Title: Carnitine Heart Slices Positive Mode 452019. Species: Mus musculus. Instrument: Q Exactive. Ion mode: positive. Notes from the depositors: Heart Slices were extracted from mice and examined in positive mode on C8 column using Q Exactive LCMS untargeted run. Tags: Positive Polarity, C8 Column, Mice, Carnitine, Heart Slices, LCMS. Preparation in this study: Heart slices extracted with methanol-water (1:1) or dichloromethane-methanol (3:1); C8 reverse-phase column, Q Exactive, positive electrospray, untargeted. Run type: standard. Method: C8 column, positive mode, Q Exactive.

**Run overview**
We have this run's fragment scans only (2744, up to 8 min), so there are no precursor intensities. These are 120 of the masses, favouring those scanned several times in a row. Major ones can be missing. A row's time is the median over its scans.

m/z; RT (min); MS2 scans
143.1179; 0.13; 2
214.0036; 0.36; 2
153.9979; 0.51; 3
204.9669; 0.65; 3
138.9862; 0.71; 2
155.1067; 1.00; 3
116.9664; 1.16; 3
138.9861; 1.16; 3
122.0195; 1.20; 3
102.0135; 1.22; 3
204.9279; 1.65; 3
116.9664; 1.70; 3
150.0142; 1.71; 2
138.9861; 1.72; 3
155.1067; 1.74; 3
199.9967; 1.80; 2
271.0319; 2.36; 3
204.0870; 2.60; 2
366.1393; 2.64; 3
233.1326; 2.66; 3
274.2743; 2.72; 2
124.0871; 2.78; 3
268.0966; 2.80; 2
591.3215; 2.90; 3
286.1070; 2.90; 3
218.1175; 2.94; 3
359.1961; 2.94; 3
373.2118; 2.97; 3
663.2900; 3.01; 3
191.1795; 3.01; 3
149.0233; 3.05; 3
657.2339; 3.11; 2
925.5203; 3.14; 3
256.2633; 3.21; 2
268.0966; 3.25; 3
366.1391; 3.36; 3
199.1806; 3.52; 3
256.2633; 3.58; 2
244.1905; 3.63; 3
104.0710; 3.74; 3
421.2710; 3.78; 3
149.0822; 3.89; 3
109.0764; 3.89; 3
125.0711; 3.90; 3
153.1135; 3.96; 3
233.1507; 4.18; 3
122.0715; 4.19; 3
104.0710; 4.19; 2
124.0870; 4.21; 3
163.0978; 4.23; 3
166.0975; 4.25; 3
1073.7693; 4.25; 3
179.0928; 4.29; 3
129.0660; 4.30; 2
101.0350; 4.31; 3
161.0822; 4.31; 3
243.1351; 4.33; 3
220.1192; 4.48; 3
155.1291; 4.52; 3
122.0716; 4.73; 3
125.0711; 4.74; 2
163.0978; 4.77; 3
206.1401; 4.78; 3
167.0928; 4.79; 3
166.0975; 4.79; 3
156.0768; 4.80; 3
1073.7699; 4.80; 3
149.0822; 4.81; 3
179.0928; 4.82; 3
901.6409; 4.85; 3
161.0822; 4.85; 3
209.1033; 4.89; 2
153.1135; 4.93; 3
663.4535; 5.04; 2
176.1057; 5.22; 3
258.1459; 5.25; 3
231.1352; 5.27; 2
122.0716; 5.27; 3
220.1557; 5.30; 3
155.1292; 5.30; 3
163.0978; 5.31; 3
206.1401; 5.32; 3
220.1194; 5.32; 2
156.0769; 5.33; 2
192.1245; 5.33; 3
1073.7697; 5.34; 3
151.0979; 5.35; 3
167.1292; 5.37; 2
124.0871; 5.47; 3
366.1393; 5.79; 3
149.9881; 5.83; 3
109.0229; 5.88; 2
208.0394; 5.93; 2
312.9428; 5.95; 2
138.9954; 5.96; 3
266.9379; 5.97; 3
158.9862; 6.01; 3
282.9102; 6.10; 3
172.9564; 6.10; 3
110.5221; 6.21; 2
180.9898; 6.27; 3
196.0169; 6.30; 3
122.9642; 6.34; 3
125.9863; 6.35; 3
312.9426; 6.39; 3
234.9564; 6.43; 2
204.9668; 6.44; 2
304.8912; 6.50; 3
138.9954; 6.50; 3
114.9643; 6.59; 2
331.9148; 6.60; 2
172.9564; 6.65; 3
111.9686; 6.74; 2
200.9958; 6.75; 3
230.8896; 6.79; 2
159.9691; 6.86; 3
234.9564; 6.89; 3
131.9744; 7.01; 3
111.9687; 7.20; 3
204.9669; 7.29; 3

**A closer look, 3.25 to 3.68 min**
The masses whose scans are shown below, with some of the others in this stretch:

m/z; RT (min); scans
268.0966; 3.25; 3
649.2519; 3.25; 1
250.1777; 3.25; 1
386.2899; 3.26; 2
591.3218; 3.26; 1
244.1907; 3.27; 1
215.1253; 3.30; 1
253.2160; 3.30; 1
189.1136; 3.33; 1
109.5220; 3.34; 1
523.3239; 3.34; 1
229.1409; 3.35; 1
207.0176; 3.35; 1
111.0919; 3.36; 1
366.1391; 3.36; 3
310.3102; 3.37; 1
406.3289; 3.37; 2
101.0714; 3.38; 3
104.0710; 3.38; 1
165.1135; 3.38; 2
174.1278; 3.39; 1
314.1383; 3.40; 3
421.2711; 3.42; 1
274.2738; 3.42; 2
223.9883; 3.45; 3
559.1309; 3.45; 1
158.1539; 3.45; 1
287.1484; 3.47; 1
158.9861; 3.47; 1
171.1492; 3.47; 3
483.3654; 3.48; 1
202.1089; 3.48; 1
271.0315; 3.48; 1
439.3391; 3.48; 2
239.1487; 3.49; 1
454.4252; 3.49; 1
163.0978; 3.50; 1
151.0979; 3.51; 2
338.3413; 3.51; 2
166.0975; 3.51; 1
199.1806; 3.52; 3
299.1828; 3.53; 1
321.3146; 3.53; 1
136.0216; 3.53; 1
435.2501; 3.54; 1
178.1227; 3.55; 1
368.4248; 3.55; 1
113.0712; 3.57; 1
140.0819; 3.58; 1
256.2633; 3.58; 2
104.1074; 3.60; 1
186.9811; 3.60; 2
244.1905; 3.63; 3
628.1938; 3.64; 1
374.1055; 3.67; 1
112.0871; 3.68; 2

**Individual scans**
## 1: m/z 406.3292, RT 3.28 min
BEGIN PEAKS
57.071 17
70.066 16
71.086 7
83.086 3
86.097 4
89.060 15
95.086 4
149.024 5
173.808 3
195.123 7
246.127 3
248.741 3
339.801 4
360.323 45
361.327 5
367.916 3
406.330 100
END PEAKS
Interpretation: Best ion formula, uncertain: C23H45NNaO3+. A better scan would help confirm this.
Fragment ions:
m/z 57.071 C4H9+
m/z 70.066 C4H8N+
m/z 71.086 C5H11+
m/z 83.086 C6H11+
m/z 86.097 C5H12N+
m/z 95.086 C7H11+
m/z 360.323 C22H43NNaO+
m/z 406.330 C23H45NNaO3+ precursor

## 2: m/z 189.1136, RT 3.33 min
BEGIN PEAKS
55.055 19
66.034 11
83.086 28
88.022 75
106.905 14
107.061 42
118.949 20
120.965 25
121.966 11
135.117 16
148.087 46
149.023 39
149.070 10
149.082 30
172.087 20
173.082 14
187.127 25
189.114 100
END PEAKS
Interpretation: Best ion formula, uncertain: C10H13N4+. Another ion of the same compound would help confirm this.

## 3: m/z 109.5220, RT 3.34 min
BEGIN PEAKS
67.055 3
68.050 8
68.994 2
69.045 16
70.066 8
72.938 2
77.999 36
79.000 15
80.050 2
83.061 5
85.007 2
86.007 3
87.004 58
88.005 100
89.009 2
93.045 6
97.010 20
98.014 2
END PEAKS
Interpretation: No confident match or formula.

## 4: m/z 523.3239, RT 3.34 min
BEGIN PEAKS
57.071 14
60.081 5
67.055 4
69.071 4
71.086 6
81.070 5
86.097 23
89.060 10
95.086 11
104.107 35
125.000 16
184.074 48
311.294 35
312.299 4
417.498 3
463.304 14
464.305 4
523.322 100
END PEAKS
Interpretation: Mass differences fit C2H4O2 to 463.304. Fragments with one fitting formula: 104.107 C5H14NO+, 95.086 C7H11+, 89.060 C4H9O2+, 86.097 C5H12N+, 81.070 C6H9+.

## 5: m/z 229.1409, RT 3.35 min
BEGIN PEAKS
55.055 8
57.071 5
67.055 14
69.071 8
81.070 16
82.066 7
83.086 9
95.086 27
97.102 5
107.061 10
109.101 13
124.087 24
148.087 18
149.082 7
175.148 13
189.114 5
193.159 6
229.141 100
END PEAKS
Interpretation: Ion C10H22NaO4+, likely [M+Na]+ of C10H22O4; structure open. Likely class: Organooxygen compounds. Another ion of the same compound would help confirm this.
Fragment ions:
m/z 55.055 C4H7+
m/z 57.071 C4H9+
m/z 67.055 C5H7+
m/z 69.071 C5H9+
m/z 81.070 C6H9+
m/z 83.086 C6H11+
m/z 95.086 C7H11+
m/z 97.102 C7H13+
m/z 109.101 C8H13+
m/z 149.082 C6H13O4+
m/z 229.141 C10H22NaO4+ precursor

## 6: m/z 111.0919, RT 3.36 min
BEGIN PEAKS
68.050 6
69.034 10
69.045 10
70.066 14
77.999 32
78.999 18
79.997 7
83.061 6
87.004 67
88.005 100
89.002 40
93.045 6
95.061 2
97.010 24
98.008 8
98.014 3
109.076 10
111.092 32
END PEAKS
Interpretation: Ion formula C6H11N2+; adduct and structure open. A better scan would help confirm this. Much of the strong signal is not assigned to this ion.

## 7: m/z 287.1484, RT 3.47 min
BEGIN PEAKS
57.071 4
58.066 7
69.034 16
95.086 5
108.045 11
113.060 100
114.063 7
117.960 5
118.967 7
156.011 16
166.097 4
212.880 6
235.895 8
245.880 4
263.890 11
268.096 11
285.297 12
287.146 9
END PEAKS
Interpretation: [M+H]+ of C14H22O6; best candidate, uncertain: C=C(C)C(=O)OCCOCCOCCOC(=O)C(=C)C.
Ranked candidates for C14H22O6 [M+H]+:
C=C(C)C(=O)OCCOCCOCCOC(=O)C(=C)C: 0.60
not listed: 0.40
Fragment ions:
m/z 57.071 C4H9+
m/z 69.034 C4H5O+
m/z 95.086 C7H11+
m/z 113.060 C6H9O2+
m/z 287.146 C14H23O6+ precursor

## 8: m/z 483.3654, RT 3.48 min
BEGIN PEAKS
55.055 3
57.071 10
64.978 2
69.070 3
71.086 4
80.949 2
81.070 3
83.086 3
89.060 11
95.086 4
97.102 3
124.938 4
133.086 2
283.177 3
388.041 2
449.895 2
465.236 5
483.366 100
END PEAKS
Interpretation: Fragments with one fitting formula: 133.086 C6H13O3+, 97.102 C7H13+, 95.086 C7H11+, 89.060 C4H9O2+, 83.086 C6H11+, 81.070 C6H9+.

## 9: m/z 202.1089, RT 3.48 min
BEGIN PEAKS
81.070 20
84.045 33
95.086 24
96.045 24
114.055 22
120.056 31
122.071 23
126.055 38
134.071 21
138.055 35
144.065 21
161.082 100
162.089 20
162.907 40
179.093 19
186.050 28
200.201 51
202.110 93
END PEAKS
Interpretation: Best ion formula, uncertain: C10H12N5+. A better scan would help confirm this.

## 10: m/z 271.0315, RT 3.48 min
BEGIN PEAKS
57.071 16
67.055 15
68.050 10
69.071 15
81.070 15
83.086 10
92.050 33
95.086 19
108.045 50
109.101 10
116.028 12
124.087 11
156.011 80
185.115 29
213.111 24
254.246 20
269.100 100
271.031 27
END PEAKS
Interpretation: Ion formula C9H11N4O2S2+; adduct and structure open. Likely class: Benzene and substituted derivatives.
Fragment ions:
m/z 67.055 C5H7+
m/z 68.050 C4H6N+
m/z 69.071 C5H9+
m/z 81.070 C6H9+
m/z 83.086 C6H11+
m/z 92.050 C6H6N+
m/z 95.086 C7H11+
m/z 108.045 C6H6NO+
m/z 116.028 C3H6N3S+
m/z 124.087 C6H10N3+
m/z 156.011 C6H6NO2S+
m/z 271.031 C9H11N4O2S2+ precursor

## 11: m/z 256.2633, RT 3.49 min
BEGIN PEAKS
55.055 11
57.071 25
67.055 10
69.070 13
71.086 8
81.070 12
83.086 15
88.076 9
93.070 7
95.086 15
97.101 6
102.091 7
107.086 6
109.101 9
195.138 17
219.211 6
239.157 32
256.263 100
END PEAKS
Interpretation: Ion formula C16H34NO+; adduct and structure open.
Fragment ions:
m/z 55.055 C4H7+
m/z 57.071 C4H9+
m/z 67.055 C5H7+
m/z 69.070 C5H9+
m/z 71.086 C5H11+
m/z 81.070 C6H9+
m/z 83.086 C6H11+
m/z 88.076 C4H10NO+
m/z 93.070 C7H9+
m/z 95.086 C7H11+
m/z 97.101 C7H13+
m/z 102.091 C5H12NO+
m/z 107.086 C8H11+
m/z 109.101 C8H13+
m/z 256.263 C16H34NO+ precursor

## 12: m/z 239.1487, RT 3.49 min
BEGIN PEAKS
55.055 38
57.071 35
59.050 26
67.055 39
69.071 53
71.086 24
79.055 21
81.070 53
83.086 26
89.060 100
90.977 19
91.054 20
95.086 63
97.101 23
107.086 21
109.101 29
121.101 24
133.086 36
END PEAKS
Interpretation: Best ion formula, uncertain: C10H23O6+.
Fragment ions:
m/z 55.055 C4H7+
m/z 57.071 C4H9+
m/z 59.050 C3H7O+
m/z 67.055 C5H7+
m/z 69.071 C5H9+
m/z 71.086 C5H11+
m/z 79.055 C6H7+
m/z 81.070 C6H9+
m/z 83.086 C6H11+
m/z 89.060 C4H9O2+
m/z 91.054 C7H7+
m/z 95.086 C7H11+
m/z 97.101 C7H13+
m/z 107.086 C8H11+
m/z 109.101 C8H13+
m/z 121.101 C9H13+
m/z 133.086 C6H13O3+

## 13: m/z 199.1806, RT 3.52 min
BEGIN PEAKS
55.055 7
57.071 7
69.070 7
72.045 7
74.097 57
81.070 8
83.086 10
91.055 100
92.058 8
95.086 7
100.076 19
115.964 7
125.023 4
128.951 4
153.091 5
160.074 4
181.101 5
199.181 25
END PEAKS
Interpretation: Best ion formula, uncertain: C11H23N2O+. Another ion of the same compound would help confirm this.
Fragment ions:
m/z 55.055 C4H7+
m/z 57.071 C4H9+
m/z 69.070 C5H9+
m/z 72.045 C3H6NO+
m/z 74.097 C4H12N+
m/z 81.070 C6H9+
m/z 83.086 C6H11+
m/z 91.055 C7H7+
m/z 95.086 C7H11+
m/z 100.076 C5H10NO+
m/z 199.181 C11H23N2O+ precursor

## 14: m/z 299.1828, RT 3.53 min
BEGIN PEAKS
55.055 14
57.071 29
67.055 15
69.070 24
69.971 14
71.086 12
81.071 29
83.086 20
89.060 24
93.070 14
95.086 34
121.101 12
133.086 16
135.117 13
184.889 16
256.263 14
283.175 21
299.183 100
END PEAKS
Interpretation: Ion C14H28NaO5+, likely [M+Na]+ of C14H28O5; structure open.
Ranked candidates for C14H28O5 [M+Na]+:
2,3,14-trihydroxytetradecanoic acid, O=C(O)C(O)C(O)CCCCCCCCCCCO: 0.10
not listed: 0.90
Fragment ions:
m/z 55.055 C4H7+
m/z 57.071 C4H9+
m/z 67.055 C5H7+
m/z 69.070 C5H9+
m/z 71.086 C5H11+
m/z 81.071 C6H9+
m/z 83.086 C6H11+
m/z 89.060 C4H9O2+
m/z 93.070 C7H9+
m/z 95.086 C7H11+
m/z 121.101 C9H13+
m/z 133.086 C6H13O3+
m/z 135.117 C10H15+
m/z 299.183 C14H28NaO5+ precursor

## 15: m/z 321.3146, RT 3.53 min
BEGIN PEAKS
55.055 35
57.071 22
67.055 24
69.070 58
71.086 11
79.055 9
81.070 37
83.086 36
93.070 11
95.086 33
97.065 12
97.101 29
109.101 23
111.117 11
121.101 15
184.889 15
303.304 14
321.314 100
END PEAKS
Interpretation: Ion C22H41O+, likely [M+H-H2O]+ of C22H42O2; structure open. Likely class: Fatty Acyls.
Fragment ions:
m/z 55.055 C4H7+
m/z 57.071 C4H9+
m/z 67.055 C5H7+
m/z 69.070 C5H9+
m/z 71.086 C5H11+
m/z 79.055 C6H7+
m/z 81.070 C6H9+
m/z 83.086 C6H11+
m/z 93.070 C7H9+
m/z 95.086 C7H11+
m/z 97.065 C6H9O+
m/z 97.101 C7H13+
m/z 109.101 C8H13+
m/z 111.117 C8H15+
m/z 121.101 C9H13+
m/z 321.314 C22H41O+ precursor

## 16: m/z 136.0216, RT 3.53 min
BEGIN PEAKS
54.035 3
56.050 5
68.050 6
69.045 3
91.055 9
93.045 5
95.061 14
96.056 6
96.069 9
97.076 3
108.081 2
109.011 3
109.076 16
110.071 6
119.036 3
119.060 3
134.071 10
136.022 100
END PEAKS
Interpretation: Best ion formula, uncertain: C7H6NS+. This spectrum alone may not be enough to confirm it.

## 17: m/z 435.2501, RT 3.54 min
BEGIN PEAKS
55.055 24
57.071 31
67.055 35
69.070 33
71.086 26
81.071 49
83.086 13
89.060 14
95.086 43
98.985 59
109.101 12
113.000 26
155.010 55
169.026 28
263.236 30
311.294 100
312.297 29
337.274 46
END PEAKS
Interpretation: Ion formula C21H40O7P+; adduct and structure open. Likely class: Glycerophospholipids. A better scan would help confirm this.
Fragment ions:
m/z 55.055 C4H7+
m/z 57.071 C4H9+
m/z 67.055 C5H7+
m/z 69.070 C5H9+
m/z 71.086 C5H11+
m/z 81.071 C6H9+
m/z 83.086 C6H11+
m/z 89.060 C4H9O2+
m/z 95.086 C7H11+
m/z 98.985 H4O4P+
m/z 109.101 C8H13+
m/z 113.000 CH6O4P+
m/z 155.010 C3H8O5P+
m/z 169.026 C4H10O5P+
m/z 263.236 C18H31O+
m/z 337.274 C21H37O3+

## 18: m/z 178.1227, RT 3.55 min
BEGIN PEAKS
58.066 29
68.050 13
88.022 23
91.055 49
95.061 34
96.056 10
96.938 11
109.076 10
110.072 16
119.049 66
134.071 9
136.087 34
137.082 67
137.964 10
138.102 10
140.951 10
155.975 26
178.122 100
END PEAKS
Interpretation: Ion formula C11H16NO+; adduct and structure open.

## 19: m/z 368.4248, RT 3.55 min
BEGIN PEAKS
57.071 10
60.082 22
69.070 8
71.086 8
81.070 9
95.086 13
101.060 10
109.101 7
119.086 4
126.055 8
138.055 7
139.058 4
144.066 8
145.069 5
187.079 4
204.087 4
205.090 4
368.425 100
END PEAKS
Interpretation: Best ion formula, uncertain: C25H54N+.

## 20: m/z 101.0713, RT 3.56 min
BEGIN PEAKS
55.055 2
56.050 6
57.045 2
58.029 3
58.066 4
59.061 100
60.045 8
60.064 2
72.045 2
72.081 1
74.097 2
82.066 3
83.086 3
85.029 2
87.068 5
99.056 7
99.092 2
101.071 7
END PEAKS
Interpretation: Ion C4H9N2O+, likely [M+H]+ of C4H8N2O; structure open.
Fragment ions:
m/z 56.050 C3H6N+
m/z 59.061 C2H7N2+
m/z 60.045 C2H6NO+
m/z 101.071 C4H9N2O+ precursor

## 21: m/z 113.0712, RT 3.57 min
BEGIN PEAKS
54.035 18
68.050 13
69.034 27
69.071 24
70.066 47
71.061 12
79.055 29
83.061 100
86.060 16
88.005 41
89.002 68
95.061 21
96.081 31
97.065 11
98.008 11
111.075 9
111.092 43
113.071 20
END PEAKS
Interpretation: Ion C5H9N2O+, likely [M+H]+ of C5H8N2O; structure open.

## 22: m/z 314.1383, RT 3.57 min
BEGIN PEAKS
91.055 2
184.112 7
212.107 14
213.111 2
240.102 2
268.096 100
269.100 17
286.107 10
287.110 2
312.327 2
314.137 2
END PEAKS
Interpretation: Likely Coumarin 314, CCOC(=O)c1cc2cc3c4c(c2oc1=O)CCCN4CCC3 (C18H19NO4, [M+H]+). Likely class: Coumarins and derivatives.
Ranked candidates for C18H19NO4 [M+H]+:
Coumarin 314, CCOC(=O)c1cc2cc3c4c(c2oc1=O)CCCN4CCC3: 0.89
not listed: 0.11
Fragment ions:
m/z 184.112 C13H14N+
m/z 212.107 C14H14NO+
m/z 268.096 C16H14NO3+
m/z 286.107 C16H16NO4+
m/z 314.137 C18H20NO4+ precursor

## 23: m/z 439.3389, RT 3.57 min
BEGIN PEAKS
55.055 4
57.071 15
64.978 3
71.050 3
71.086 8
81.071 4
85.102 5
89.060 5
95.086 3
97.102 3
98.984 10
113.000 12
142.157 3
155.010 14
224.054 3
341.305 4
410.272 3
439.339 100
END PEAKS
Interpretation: Fragments with one fitting formula: 95.086 C7H11+, 89.060 C4H9O2+, 85.102 C6H13+, 71.050 C4H7O+.

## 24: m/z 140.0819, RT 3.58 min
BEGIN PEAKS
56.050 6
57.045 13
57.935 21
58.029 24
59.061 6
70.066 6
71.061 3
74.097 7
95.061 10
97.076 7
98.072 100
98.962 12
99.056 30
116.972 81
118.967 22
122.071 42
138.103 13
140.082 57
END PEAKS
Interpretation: Ion C6H10N3O+, likely [M+H]+ of C6H9N3O; structure open.
Fragment ions:
m/z 56.050 C3H6N+
m/z 57.045 C2H5N2+
m/z 58.029 C2H4NO+
m/z 59.061 C2H7N2+
m/z 70.066 C4H8N+
m/z 95.061 C5H7N2+
m/z 97.076 C5H9N2+
m/z 98.072 C4H8N3+
m/z 99.056 C4H7N2O+
m/z 122.071 C6H8N3+
m/z 140.082 C6H10N3O+ precursor

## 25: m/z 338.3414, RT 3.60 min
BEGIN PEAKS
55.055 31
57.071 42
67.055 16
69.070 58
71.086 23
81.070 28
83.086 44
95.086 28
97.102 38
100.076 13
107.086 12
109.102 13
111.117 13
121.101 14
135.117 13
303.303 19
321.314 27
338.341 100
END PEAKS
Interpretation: Tentatively the lipid FA 22:1 amide (C22H43NO, [M+H]+).
Fragment ions:
m/z 55.055 C4H7+
m/z 57.071 C4H9+
m/z 67.055 C5H7+
m/z 69.070 C5H9+
m/z 71.086 C5H11+
m/z 81.070 C6H9+
m/z 83.086 C6H11+
m/z 95.086 C7H11+
m/z 97.102 C7H13+
m/z 100.076 C5H10NO+
m/z 107.086 C8H11+
m/z 109.102 C8H13+
m/z 111.117 C8H15+
m/z 121.101 C9H13+
m/z 135.117 C10H15+
m/z 338.341 C22H44NO+ precursor

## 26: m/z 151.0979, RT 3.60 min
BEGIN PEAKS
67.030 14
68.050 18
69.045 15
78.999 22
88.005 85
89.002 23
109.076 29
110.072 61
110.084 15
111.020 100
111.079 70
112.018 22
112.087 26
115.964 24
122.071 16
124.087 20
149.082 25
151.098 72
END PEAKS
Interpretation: Ion formula C7H11N4+; adduct and structure open.
Fragment ions:
m/z 67.030 C3H3N2+
m/z 68.050 C4H6N+
m/z 69.045 C3H5N2+
m/z 109.076 C6H9N2+
m/z 110.072 C5H8N3+
m/z 112.087 C5H10N3+
m/z 122.071 C6H8N3+
m/z 124.087 C6H10N3+
m/z 151.098 C7H11N4+ precursor

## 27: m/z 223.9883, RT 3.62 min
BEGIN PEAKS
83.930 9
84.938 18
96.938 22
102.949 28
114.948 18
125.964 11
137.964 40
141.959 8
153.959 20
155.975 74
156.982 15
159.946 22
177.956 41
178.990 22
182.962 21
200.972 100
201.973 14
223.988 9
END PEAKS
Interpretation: Reads as inorganic or metal-containing ion.

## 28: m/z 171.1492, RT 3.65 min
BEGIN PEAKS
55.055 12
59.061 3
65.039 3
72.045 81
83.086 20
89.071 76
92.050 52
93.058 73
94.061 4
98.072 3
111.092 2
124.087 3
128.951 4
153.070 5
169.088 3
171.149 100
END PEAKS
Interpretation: Ion C9H19N2O+, likely [M+H]+ of C9H18N2O; structure open.
Ranked candidates for C9H18N2O [M+H]+:
3-Cyclohexyl-1,1-dimethylurea, CN(C)C(=O)NC1CCCCC1: 0.36
not listed: 0.64
Fragment ions:
m/z 55.055 C4H7+
m/z 72.045 C3H6NO+
m/z 83.086 C6H11+
m/z 89.071 C3H9N2O+
m/z 92.050 C6H6N+
m/z 93.058 C6H7N+•
m/z 171.149 C9H19N2O+ precursor

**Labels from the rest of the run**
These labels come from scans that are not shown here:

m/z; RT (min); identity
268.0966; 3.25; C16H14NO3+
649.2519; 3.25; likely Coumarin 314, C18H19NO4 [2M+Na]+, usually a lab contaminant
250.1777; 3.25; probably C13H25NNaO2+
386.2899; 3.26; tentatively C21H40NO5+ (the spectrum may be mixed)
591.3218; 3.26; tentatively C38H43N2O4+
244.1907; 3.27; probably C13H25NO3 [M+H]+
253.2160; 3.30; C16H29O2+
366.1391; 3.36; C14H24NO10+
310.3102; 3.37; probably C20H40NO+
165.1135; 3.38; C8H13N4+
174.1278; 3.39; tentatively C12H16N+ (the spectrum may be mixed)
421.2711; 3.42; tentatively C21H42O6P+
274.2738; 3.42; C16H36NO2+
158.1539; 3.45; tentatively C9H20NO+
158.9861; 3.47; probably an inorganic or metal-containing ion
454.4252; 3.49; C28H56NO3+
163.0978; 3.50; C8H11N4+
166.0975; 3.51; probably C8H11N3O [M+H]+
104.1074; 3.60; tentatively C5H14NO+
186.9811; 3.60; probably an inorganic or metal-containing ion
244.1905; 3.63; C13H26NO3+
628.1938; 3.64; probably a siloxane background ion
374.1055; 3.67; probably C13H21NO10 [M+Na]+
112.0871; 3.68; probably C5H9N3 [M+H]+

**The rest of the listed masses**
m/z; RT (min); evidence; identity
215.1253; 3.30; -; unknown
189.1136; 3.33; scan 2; tentatively C10H13N4+
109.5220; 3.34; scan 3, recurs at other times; unknown (perhaps background, or a peak's tail)
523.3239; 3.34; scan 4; unknown
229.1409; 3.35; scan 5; probably C10H22O4 [M+Na]+
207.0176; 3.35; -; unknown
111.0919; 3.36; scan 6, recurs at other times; probably C6H11N2+ (the spectrum may be mixed) (perhaps background, or a peak's tail)
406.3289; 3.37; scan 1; tentatively C23H45NNaO3+
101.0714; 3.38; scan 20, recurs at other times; probably C4H8N2O [M+H]+ (perhaps background, or a peak's tail)
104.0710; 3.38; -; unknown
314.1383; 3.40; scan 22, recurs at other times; likely Coumarin 314, C18H19NO4 [M+H]+, usually a lab contaminant (perhaps background, or a peak's tail)
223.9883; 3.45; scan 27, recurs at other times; probably an inorganic or metal-containing ion (perhaps background, or a peak's tail)
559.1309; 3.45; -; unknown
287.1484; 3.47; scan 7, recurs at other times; tentatively C=C(C)C(=O)OCCOCCOCCOC(=O)C(=C)C, C14H22O6 [M+H]+, usually a lab contaminant (perhaps background, or a peak's tail)
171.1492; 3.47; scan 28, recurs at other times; probably C9H18N2O [M+H]+ (perhaps background, or a peak's tail)
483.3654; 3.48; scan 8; unknown
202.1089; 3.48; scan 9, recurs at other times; tentatively C10H12N5+ (perhaps background, or a peak's tail)
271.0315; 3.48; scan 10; C9H11N4O2S2+
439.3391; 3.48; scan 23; unknown
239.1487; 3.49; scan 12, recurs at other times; tentatively C10H23O6+ (perhaps background, or a peak's tail)
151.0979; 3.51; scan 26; C7H11N4+
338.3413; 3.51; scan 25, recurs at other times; tentatively FA 22:1 amide, C22H43NO [M+H]+, usually a lab contaminant (perhaps background, or a peak's tail)
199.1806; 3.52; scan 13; tentatively C11H23N2O+
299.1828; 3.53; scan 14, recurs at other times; probably C14H28O5 [M+Na]+ (perhaps background, or a peak's tail)
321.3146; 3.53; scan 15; probably C22H42O2 [M+H-H2O]+
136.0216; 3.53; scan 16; tentatively C7H6NS+
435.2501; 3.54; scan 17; probably C21H40O7P+
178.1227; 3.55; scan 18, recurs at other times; probably C11H16NO+ (perhaps background, or a peak's tail)
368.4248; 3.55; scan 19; tentatively C25H54N+
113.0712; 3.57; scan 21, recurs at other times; probably C5H8N2O [M+H]+ (perhaps background, or a peak's tail)
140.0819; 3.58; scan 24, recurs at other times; probably C6H9N3O [M+H]+ (perhaps background, or a peak's tail)
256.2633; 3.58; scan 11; C16H34NO+